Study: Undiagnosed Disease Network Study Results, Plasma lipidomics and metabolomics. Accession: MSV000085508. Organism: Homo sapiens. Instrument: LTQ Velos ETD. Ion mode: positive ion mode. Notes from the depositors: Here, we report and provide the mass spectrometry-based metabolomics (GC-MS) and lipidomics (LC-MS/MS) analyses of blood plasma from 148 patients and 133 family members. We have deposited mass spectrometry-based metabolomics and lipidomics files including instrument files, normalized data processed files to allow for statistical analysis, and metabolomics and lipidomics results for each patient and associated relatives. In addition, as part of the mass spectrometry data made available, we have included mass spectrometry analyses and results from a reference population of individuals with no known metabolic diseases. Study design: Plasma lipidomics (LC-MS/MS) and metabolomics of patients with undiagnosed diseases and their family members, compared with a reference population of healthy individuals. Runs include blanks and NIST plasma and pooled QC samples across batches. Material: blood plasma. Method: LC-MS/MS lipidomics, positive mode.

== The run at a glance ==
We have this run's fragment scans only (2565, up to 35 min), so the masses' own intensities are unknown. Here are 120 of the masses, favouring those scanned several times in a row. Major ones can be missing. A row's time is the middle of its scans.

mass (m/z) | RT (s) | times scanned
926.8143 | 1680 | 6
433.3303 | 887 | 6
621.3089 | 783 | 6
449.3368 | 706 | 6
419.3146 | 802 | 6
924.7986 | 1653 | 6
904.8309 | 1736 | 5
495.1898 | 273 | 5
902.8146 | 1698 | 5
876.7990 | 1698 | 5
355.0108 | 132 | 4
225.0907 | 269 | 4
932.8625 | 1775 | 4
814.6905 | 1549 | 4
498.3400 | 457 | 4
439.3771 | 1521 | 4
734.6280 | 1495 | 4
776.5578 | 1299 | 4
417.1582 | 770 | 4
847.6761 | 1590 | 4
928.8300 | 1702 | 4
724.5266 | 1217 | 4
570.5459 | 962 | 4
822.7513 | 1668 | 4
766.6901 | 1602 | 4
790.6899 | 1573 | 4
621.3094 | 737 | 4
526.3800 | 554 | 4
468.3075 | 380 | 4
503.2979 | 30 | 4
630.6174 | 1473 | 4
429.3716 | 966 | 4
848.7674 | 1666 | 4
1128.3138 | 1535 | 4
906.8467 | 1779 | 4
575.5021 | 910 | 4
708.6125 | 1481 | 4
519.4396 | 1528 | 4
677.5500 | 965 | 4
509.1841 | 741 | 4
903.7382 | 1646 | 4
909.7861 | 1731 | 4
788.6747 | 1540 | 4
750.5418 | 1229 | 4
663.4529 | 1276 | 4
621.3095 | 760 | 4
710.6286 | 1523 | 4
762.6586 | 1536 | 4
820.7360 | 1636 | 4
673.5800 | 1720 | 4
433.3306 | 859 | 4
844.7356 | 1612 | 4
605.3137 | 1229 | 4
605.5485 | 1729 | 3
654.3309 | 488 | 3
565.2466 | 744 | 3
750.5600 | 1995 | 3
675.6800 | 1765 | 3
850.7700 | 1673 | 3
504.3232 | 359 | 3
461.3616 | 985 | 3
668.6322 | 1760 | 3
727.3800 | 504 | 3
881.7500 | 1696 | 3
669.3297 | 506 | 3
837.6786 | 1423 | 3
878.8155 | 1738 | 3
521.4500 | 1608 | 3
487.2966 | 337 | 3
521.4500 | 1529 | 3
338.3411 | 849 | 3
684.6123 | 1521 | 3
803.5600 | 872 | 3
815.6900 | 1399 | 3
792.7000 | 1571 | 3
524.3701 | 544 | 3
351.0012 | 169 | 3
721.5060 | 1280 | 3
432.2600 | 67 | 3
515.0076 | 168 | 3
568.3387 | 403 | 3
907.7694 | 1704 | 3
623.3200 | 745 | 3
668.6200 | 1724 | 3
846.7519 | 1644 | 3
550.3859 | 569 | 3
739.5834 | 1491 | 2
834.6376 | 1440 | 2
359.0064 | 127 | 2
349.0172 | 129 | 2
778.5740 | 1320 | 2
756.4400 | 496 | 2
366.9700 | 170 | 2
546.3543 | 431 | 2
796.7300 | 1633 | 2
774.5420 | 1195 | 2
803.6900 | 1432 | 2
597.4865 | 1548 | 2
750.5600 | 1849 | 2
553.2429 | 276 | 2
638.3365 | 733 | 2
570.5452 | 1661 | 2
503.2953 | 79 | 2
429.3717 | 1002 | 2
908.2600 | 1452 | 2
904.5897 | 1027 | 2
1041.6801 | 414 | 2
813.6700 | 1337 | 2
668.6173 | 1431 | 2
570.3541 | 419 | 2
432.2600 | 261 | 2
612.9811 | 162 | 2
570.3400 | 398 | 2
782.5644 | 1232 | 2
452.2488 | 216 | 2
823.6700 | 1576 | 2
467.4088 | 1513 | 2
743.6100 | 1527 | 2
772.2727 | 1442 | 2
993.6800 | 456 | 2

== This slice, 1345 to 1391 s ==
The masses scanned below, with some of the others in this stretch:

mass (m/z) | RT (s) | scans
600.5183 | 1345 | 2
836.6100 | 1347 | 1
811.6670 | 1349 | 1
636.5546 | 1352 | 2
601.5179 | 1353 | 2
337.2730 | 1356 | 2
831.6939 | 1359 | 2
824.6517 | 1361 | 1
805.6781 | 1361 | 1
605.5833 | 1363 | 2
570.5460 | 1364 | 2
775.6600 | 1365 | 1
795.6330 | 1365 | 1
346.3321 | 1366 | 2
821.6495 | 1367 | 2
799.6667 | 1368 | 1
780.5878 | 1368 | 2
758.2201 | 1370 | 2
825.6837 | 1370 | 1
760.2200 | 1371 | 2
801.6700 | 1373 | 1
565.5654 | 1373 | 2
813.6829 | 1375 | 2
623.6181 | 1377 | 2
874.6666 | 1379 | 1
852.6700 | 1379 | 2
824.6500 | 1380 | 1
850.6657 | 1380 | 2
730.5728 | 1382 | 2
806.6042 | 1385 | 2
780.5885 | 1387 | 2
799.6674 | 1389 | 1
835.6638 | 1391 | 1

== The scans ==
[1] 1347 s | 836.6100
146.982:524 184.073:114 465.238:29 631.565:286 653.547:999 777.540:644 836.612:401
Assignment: A weak lead: PC 38:2, C46H88NO8P, [M+Na]+. This ion alone may not settle the call. Estimated probability 0.64.
Peak assignments: 836.612 = precursor; 777.540 = C43H79NaO8P+ (loss of C3H9N); 146.982 = C2H5NaO4P+

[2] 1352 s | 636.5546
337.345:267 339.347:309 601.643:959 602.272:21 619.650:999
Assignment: Best ion formula, uncertain: C39H74NO5+. A better scan would help confirm this. Some main peaks are unassigned, so the spectrum may be mixed.

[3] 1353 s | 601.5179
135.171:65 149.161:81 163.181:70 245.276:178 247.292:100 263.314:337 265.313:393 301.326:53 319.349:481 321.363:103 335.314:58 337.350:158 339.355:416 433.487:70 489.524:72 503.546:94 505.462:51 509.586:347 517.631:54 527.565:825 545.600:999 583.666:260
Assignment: Best ion formula, uncertain: C39H69O4+. A better scan would help confirm this.

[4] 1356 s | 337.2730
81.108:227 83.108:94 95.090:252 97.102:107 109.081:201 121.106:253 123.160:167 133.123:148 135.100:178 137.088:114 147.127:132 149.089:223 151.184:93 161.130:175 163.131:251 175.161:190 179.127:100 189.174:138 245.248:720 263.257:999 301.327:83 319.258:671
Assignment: Best ion formula, uncertain: C21H37O3+.

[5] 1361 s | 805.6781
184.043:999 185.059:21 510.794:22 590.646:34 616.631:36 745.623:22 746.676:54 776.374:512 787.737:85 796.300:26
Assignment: Best ion formula, uncertain: C45H94N2O7P+. A better scan would help confirm this. Estimated probability 0.73.
Peak assignments: 746.676 = C44H93NO5P+ (loss of CHNO2)

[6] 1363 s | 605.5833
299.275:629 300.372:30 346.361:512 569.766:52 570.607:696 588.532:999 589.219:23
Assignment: Reads as inorganic or metal-containing ion. A better scan would help confirm this. Estimated probability 0.78.

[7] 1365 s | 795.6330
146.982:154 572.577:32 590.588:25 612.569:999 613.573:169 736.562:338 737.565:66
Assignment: C44H89N2NaO6P+; most likely C44H89N2O6P as [M+Na]+. No structure assigned. Estimated probability 0.78. Class: Sphingolipids.
Peak assignments: 736.562 = C41H80NNaO6P+ (loss of C3H9N); 146.982 = C2H5NaO4P+

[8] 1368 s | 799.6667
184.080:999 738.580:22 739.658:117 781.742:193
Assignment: Best ion formula, uncertain: C46H92N2O6P+. This ion alone may not settle the call.

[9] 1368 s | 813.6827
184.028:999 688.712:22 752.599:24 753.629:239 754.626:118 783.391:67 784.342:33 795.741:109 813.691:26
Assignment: A weak lead: SM 42:2;O2, C47H93N2O6P, [M+H]+. A better scan would help confirm this. Estimated probability 0.68.
Peak assignments: 813.691 = precursor; 753.629 = C44H86N2O5P+ (loss of C3H8O); 184.028 = C8H9O3P+•

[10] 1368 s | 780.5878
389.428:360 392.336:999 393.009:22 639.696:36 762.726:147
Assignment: The ion is C45H83NO7P+. A better scan would help confirm this.

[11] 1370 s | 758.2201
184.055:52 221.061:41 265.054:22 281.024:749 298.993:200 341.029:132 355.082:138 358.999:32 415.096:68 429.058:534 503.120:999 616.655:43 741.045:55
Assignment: Reads as siloxane background ion. A better scan would help confirm this. Estimated probability 0.93.

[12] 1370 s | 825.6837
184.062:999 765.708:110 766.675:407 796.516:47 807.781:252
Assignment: The ion is C48H94N2O6P+. A better scan would help confirm this.

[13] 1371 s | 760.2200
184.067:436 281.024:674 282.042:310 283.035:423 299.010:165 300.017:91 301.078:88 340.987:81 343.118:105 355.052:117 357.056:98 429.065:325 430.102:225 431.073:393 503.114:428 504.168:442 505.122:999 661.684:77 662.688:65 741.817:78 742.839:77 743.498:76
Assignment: Reads as siloxane background ion. A better scan would help confirm this. Estimated probability 0.93.

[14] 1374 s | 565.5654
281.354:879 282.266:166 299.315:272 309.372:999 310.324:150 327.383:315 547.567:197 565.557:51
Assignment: The ion is C36H73N2O2+. A better scan would help confirm this. Some main peaks are unassigned, so the spectrum may be mixed.

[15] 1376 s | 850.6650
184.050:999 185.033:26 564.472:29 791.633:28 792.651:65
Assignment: A weak lead: PC 42:3, C50H94NO8P, [M+H-H2O]+. A better scan would help confirm this. Estimated probability 0.67.

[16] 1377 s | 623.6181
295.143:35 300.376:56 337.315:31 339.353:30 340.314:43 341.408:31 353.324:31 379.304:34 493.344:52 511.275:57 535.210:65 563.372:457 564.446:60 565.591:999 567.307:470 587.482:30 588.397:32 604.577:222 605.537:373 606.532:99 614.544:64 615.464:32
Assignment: Reads as inorganic or metal-containing ion. A better scan would help confirm this. Estimated probability 0.78.

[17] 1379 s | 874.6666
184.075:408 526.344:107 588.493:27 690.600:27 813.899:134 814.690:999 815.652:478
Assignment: Best ion formula, uncertain: C52H93NO7P+.

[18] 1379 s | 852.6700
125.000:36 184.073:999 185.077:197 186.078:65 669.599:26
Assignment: A weak lead: PC O-42:5, C50H92NO7P, [M+H]+. The selected precursor is its M+2 isotope peak. Estimated probability 0.69.

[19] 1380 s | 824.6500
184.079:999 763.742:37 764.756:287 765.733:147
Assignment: Best ion formula, uncertain: C48H91NO7P+. Some main peaks are unassigned, so the spectrum may be mixed.

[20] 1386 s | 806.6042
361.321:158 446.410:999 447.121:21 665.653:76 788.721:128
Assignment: The ion is C47H85NO7P+. Estimated probability 0.95. Class: Glycerophospholipids. A better scan would help confirm this.

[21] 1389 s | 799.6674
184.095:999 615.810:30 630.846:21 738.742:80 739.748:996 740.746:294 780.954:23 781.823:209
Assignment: Best ion formula, uncertain: C46H92N2O6P+. A better scan would help confirm this.

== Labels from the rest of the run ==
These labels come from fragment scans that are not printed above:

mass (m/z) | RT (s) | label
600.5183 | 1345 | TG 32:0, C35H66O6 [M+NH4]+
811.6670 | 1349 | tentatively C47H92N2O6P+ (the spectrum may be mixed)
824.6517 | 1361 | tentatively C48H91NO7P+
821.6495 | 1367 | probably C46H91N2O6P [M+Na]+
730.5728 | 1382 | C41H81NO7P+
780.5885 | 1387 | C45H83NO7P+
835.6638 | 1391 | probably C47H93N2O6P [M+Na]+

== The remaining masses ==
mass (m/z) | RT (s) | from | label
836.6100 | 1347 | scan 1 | tentatively PC 38:2, C46H88NO8P [M+Na]+
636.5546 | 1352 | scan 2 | tentatively C39H74NO5+ (the spectrum may be mixed)
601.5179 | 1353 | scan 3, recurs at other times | tentatively C39H69O4+ (perhaps background, or a peak's tail)
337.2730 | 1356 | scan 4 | tentatively C21H37O3+
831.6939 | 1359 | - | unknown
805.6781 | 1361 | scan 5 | tentatively C45H94N2O7P+
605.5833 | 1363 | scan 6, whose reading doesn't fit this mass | unknown
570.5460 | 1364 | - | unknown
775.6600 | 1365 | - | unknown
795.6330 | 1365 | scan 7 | probably C44H89N2O6P [M+Na]+
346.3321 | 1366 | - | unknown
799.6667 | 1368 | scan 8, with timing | probably [M+H]+ of the molecule that gives 821.6495 (C46H91N2O6P)
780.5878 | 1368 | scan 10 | probably C45H83NO7P+
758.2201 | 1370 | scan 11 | probably a siloxane background ion
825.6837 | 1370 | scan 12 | probably C48H94N2O6P+
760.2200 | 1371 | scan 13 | probably a siloxane background ion
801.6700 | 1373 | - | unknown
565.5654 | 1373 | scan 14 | probably C36H73N2O2+ (the spectrum may be mixed)
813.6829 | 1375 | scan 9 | tentatively SM 42:2;O2, C47H93N2O6P [M+H]+
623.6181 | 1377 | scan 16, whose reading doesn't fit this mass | unknown
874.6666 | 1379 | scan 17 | tentatively C52H93NO7P+
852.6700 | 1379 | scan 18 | perhaps an isotope peak of C50H93NO7P+
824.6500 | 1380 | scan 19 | tentatively C48H91NO7P+ (the spectrum may be mixed)
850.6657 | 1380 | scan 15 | tentatively PC 42:3, C50H94NO8P [M+H-H2O]+
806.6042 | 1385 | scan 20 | probably C47H85NO7P+
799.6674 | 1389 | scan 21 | tentatively C46H92N2O6P+

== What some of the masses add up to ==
- At 1367 s, 2 masses probably come from one molecule, C46H91N2O6P: 821.6495 [M+Na]+ and 799.6667 [M+H]+.